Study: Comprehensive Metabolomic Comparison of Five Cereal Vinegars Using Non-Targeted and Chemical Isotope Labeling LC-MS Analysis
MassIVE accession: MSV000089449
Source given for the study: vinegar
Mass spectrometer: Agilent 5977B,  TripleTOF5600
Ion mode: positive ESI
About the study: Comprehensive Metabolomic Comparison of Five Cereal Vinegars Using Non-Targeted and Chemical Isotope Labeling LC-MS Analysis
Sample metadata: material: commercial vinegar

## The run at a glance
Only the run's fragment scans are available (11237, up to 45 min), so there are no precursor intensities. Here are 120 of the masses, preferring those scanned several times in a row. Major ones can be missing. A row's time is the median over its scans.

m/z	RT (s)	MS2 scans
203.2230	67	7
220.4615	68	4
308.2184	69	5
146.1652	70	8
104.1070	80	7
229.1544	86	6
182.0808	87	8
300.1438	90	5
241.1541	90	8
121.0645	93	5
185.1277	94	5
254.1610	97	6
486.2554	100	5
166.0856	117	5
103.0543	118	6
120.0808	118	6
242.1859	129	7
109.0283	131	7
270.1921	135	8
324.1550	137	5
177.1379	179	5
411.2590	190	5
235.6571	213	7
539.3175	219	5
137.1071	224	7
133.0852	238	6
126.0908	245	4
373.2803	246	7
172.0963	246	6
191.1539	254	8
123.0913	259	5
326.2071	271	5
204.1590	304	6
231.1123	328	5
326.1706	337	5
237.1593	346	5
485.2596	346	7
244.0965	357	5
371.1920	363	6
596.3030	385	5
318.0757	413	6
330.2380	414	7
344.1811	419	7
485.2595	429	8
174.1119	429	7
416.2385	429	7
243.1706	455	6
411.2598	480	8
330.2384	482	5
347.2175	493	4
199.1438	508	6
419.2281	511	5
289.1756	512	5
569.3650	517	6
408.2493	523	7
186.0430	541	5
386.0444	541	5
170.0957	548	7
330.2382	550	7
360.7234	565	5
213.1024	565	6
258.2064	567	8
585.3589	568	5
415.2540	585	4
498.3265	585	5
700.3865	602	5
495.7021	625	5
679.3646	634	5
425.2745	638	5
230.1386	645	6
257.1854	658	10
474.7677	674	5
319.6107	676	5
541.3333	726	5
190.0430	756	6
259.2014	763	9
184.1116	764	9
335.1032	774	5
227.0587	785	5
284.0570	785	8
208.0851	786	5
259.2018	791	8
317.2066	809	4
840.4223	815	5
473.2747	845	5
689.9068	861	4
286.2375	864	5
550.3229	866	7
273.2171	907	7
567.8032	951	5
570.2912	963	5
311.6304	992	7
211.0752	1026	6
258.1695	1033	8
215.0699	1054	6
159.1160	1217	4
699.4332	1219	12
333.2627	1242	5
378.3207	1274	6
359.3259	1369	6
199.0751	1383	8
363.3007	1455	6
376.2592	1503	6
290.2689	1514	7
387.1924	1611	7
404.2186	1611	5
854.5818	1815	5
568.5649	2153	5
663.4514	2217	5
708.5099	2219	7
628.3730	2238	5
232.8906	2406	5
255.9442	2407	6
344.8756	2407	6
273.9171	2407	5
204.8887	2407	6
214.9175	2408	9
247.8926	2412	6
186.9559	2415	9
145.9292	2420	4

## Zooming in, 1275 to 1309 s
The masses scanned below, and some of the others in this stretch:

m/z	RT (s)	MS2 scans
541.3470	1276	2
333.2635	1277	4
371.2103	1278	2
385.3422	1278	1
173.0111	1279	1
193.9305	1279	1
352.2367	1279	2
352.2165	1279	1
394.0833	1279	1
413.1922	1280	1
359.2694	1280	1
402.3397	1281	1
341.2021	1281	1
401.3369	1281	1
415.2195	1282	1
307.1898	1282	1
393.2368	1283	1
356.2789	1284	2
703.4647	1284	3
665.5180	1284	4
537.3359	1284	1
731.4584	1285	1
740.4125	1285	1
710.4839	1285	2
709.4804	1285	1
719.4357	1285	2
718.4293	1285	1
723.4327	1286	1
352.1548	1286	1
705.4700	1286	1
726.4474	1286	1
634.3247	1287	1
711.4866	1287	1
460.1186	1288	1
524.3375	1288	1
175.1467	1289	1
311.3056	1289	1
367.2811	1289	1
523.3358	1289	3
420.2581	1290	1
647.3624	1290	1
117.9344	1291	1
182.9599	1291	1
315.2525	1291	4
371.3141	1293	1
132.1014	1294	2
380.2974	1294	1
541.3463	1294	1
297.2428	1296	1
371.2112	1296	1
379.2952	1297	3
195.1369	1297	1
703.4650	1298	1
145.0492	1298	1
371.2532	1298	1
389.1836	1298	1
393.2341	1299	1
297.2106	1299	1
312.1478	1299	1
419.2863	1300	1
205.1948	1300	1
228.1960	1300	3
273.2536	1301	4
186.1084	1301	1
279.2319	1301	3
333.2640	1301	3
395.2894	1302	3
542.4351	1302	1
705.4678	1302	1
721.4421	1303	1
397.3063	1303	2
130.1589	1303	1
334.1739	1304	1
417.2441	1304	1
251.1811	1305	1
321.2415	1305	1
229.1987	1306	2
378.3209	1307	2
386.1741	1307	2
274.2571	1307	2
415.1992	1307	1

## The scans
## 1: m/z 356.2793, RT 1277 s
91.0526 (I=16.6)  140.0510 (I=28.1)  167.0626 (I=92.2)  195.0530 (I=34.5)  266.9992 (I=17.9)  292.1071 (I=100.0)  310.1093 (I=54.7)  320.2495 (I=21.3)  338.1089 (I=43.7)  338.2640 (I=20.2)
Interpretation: Best ion formula, uncertain: C20H38NO4+. Some main peaks are unassigned, so the spectrum may be mixed.

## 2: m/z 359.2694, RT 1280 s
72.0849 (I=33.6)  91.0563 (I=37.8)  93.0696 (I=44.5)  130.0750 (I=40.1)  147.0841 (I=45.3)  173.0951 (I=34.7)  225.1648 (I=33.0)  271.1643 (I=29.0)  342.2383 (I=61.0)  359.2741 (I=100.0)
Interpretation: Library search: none. No confident formula. Small ions: 93.0696 C7H9+.

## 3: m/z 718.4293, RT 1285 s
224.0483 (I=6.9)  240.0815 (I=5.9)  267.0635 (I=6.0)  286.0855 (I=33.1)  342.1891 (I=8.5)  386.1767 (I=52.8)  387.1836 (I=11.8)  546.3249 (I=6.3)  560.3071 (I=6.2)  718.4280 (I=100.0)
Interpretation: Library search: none. Tentative formulas, best first: C36H65NO11P+ 0.29.

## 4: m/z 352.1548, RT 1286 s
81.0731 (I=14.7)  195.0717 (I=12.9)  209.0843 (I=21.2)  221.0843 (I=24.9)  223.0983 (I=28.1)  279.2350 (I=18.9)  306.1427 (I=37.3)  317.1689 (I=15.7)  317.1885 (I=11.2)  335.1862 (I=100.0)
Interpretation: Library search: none. No confident formula.

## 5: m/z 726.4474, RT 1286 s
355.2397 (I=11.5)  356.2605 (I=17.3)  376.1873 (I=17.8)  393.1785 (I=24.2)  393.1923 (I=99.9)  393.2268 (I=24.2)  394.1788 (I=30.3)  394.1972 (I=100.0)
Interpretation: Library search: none. Tentative formulas, best first: C42H65NO7P+ 0.10.

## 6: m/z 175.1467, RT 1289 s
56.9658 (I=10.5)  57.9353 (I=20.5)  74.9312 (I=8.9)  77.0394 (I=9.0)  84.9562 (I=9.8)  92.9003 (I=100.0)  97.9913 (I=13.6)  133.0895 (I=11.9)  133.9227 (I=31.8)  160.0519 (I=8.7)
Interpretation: Best ion formula, uncertain: C13H19+. The call may need more than this one scan. Some main peaks are unassigned, so the spectrum may be mixed.

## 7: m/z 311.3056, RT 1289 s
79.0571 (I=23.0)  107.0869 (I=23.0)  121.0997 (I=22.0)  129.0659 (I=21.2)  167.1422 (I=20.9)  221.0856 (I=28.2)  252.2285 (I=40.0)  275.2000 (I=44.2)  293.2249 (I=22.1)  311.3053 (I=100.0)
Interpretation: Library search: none. No confident formula.

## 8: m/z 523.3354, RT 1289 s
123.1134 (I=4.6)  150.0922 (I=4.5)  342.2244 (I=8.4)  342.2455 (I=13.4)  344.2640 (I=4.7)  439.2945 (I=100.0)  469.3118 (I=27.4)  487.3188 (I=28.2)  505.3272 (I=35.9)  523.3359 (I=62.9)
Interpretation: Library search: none. No confident formula. Mass differences fit H2O to 505.3272, 2 H2O to 487.3188.

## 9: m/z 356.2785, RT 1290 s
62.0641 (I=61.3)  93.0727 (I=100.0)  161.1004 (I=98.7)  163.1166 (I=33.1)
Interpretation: Best ion formula, uncertain: C20H38NO4+.

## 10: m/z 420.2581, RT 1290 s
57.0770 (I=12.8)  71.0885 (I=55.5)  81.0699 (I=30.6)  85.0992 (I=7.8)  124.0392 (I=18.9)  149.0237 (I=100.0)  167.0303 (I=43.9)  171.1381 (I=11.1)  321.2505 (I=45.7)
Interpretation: Best ion formula, uncertain: C20H38NO8+. The call may need more than this one scan. Estimated probability 0.56.

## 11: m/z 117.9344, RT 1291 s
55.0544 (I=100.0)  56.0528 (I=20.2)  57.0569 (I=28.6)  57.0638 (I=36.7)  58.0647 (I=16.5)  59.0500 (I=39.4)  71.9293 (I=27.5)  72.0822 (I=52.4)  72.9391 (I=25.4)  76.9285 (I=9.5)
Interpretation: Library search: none. No confident formula. Mass differences fit CH2O2 to 71.9293.

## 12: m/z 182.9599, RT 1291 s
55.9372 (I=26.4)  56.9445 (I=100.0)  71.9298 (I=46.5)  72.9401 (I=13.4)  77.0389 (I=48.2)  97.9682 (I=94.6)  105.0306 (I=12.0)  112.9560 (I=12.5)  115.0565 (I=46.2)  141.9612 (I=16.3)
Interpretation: Likely inorganic or metal-containing ion. Estimated probability 0.80.

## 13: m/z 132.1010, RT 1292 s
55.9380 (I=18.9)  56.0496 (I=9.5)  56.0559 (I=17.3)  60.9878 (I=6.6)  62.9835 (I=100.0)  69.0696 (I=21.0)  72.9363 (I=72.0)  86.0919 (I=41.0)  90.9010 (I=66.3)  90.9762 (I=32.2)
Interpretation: The ion is C6H14NO2+. Some main peaks are unassigned, so the spectrum may be mixed.

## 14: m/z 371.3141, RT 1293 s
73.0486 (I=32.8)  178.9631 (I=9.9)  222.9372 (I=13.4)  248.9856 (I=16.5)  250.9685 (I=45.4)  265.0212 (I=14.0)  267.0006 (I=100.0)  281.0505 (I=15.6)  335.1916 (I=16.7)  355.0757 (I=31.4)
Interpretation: Likely siloxane background ion. Estimated probability 0.95.

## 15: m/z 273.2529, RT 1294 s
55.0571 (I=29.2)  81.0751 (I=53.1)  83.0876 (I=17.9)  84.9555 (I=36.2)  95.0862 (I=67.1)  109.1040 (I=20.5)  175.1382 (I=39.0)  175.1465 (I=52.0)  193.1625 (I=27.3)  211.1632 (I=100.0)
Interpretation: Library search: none. No confident formula.

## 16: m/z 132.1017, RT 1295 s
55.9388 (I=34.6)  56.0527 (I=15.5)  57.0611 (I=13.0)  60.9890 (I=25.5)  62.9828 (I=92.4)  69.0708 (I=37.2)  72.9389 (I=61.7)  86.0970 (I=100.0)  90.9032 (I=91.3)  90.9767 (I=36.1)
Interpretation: [M+H]+ of C6H13NO2; a weak lead is Isoleucine, CCC(C)C(N)C(=O)O or something close to it. Some main peaks are unassigned, so the spectrum may be mixed.

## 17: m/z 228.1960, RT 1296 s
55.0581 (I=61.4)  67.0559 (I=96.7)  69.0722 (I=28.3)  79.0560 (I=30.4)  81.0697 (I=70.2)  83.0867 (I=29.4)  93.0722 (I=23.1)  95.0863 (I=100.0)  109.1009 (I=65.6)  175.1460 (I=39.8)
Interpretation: The ion is C13H26NO2+. This scan alone may not settle the call. Some main peaks are unassigned, so the spectrum may be mixed.

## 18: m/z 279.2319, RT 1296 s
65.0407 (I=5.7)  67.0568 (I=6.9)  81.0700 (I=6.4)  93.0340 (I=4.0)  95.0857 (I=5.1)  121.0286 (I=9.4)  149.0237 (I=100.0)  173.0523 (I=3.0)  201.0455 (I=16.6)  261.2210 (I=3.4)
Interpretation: Best ion formula, uncertain: C18H31O2+. This scan alone may not settle the call. Some main peaks are unassigned, so the spectrum may be mixed.

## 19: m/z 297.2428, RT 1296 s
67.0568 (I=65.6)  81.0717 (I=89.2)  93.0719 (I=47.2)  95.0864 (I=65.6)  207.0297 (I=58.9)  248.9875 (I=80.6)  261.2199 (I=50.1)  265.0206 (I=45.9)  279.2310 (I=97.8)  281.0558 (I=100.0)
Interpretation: Best ion formula, uncertain: C18H33O3+. Some main peaks are unassigned, so the spectrum may be mixed.

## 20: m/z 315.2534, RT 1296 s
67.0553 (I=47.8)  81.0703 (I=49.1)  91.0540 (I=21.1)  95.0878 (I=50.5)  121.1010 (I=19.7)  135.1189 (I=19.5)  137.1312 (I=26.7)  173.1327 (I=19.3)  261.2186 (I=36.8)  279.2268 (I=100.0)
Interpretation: Best ion formula, uncertain: C18H35O4+. Another ion of the same compound would help confirm this.

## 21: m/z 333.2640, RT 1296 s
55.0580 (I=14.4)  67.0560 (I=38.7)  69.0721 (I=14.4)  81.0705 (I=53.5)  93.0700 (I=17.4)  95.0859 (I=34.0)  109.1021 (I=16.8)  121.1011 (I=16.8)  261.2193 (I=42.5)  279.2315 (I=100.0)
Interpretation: Best ion formula, uncertain: C18H37O5+. Another ion of the same compound would help confirm this. Estimated probability 0.88.

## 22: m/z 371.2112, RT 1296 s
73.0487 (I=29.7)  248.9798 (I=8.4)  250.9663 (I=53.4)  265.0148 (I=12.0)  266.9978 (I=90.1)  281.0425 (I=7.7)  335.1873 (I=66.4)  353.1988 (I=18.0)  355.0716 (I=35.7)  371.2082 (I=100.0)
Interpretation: Likely siloxane background ion. Estimated probability 0.95.

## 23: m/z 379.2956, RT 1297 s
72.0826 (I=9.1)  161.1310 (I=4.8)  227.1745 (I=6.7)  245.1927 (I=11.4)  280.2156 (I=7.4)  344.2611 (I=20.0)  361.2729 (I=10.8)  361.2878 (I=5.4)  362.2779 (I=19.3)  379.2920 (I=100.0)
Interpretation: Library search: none. No confident formula. Mass differences fit H2O to 361.2878, H2O + NH3 to 344.2611.

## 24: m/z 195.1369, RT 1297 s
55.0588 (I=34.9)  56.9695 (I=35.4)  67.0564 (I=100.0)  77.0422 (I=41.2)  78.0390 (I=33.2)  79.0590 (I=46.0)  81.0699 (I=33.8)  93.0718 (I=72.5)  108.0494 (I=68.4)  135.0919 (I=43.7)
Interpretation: Best ion formula, uncertain: C12H19O2+. Some main peaks are unassigned, so the spectrum may be mixed.

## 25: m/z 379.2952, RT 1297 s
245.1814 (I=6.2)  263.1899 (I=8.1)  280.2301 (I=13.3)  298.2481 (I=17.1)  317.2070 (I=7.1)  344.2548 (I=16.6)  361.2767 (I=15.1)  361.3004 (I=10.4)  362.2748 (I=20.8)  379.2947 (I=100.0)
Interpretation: Best ion formula, uncertain: C22H39N2O3+. This scan alone may not settle the call.

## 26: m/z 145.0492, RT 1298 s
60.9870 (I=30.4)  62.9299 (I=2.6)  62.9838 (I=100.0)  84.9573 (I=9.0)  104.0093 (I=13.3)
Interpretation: Best ion formula, uncertain: C6H9O4+. The call may need more than this one scan. Some main peaks are unassigned, so the spectrum may be mixed.

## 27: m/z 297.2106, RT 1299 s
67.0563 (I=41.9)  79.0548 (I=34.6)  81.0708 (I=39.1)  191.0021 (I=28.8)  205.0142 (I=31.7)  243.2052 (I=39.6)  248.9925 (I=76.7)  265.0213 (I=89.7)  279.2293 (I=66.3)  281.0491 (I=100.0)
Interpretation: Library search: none. No confident formula. Small ions: 81.0708 C6H9+, 79.0548 C6H7+.

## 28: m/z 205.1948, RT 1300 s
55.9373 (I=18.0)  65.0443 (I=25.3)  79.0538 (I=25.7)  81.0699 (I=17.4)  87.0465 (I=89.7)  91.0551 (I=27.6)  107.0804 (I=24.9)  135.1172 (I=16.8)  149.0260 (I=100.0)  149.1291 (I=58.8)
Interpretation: Best ion formula, uncertain: C15H25+. Some main peaks are unassigned, so the spectrum may be mixed.

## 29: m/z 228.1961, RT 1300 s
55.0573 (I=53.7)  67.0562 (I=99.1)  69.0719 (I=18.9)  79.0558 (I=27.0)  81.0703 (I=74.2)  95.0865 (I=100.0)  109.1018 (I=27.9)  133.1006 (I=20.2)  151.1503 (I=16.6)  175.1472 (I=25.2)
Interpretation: Best ion formula, uncertain: C13H26NO2+. The call may need more than this one scan. Estimated probability 0.59.

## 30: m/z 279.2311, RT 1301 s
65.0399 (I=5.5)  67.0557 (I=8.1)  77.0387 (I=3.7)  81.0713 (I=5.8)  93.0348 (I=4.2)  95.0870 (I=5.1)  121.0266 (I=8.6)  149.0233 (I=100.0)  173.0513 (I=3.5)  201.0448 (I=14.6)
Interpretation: The ion is C18H31O2+. This scan alone may not settle the call. Some main peaks are unassigned, so the spectrum may be mixed.

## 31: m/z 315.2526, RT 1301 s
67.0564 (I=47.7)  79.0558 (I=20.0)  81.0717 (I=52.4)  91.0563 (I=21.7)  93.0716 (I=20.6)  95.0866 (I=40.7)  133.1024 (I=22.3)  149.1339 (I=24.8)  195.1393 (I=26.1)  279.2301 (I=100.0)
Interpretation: Best ion formula, uncertain: C18H35O4+. This scan alone may not settle the call. Some main peaks are unassigned, so the spectrum may be mixed.

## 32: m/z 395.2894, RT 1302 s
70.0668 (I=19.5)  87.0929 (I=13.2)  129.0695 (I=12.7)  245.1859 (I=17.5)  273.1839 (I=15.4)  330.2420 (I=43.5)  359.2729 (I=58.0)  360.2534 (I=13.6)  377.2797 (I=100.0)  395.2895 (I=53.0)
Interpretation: Likely formula C22H38N2O4 ([M+H]+, ion C22H39N2O4+). Estimated probability 0.76.

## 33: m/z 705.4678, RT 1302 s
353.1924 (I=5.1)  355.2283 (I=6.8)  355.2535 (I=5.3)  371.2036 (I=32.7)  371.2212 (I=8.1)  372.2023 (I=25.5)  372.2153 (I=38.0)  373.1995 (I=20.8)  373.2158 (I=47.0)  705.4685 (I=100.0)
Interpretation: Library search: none. Tentative formulas, best first: C37H70O10P+ 0.24.

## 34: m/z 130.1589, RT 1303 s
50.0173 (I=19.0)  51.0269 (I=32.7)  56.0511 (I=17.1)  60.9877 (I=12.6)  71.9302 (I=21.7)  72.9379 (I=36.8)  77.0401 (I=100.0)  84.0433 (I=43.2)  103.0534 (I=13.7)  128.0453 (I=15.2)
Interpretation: The ion is C8H20N+. Some main peaks are unassigned, so the spectrum may be mixed.

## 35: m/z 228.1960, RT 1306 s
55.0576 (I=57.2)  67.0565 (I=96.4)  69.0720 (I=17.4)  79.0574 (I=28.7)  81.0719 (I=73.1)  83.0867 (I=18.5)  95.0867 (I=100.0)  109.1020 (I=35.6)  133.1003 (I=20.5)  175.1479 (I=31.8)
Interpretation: The ion is C13H26NO2+. Some main peaks are unassigned, so the spectrum may be mixed.

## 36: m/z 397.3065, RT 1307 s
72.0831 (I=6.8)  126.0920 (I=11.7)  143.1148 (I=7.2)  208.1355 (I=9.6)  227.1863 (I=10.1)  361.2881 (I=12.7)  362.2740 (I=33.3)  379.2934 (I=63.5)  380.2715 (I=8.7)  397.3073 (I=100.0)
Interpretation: Best ion formula, uncertain: C22H41N2O4+. The call may need more than this one scan.

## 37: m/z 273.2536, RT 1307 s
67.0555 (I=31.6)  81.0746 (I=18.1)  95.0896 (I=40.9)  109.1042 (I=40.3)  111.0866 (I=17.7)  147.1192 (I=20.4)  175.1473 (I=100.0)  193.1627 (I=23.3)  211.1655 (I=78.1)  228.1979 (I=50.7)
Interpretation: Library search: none. No confident formula. Mass differences fit C2H7N to 228.1979.

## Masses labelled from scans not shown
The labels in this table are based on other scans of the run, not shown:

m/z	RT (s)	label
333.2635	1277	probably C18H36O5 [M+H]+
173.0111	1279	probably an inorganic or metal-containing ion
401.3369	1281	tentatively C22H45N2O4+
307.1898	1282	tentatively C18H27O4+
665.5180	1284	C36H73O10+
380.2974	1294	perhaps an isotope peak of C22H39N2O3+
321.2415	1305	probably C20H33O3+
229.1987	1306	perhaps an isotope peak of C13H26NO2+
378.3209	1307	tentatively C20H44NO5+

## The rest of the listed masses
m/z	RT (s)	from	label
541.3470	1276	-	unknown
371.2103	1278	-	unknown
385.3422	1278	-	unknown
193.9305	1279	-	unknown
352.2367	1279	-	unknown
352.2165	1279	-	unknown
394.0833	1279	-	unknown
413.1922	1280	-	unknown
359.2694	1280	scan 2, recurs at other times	unknown (perhaps background, or a peak's tail)
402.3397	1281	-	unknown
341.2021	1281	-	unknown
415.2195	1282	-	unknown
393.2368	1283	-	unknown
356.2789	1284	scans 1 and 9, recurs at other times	tentatively C20H38NO4+ (the spectrum may be mixed) (perhaps background, or a peak's tail)
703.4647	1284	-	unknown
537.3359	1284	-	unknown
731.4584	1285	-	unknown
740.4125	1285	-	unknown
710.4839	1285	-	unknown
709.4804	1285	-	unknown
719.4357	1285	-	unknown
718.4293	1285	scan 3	unknown
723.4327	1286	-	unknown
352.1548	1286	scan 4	unknown
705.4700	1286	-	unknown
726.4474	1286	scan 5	unknown
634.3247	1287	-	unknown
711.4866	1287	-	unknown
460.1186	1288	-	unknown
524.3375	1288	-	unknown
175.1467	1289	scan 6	tentatively C13H19+ (the spectrum may be mixed)
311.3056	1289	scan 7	unknown
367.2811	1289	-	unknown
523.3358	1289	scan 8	unknown
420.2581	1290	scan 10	tentatively C20H38NO8+
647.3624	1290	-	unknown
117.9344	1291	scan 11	unknown
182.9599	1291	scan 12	probably an inorganic or metal-containing ion
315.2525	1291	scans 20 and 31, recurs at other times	tentatively C18H35O4+ (perhaps background, or a peak's tail)
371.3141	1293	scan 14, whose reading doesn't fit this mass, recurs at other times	unknown (perhaps background, or a peak's tail)
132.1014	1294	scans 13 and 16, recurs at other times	tentatively Isoleucine or an isomer, C6H13NO2 [M+H]+ (the spectrum may be mixed) (perhaps background, or a peak's tail)
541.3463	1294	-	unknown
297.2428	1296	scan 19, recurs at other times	tentatively C18H33O3+ (the spectrum may be mixed) (perhaps background, or a peak's tail)
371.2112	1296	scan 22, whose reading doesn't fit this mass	unknown
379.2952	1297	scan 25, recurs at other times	tentatively C22H39N2O3+ (perhaps background, or a peak's tail)
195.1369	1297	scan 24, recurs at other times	tentatively C12H19O2+ (the spectrum may be mixed) (perhaps background, or a peak's tail)
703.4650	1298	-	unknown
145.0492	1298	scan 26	tentatively C6H9O4+ (the spectrum may be mixed)
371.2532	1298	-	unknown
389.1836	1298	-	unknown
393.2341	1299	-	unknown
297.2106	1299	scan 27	unknown
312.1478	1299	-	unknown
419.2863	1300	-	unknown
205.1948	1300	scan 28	tentatively C15H25+ (the spectrum may be mixed)
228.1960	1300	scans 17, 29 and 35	probably C13H26NO2+ (the spectrum may be mixed)
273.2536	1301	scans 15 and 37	unknown
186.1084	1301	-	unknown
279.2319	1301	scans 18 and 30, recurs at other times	tentatively C18H31O2+ (the spectrum may be mixed) (perhaps background, or a peak's tail)
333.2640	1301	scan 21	tentatively C18H37O5+
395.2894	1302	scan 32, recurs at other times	probably C22H38N2O4 [M+H]+ (perhaps background, or a peak's tail)
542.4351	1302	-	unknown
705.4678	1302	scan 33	unknown
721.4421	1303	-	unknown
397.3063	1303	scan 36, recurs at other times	tentatively C22H41N2O4+ (perhaps background, or a peak's tail)
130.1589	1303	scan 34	probably C8H20N+ (the spectrum may be mixed)
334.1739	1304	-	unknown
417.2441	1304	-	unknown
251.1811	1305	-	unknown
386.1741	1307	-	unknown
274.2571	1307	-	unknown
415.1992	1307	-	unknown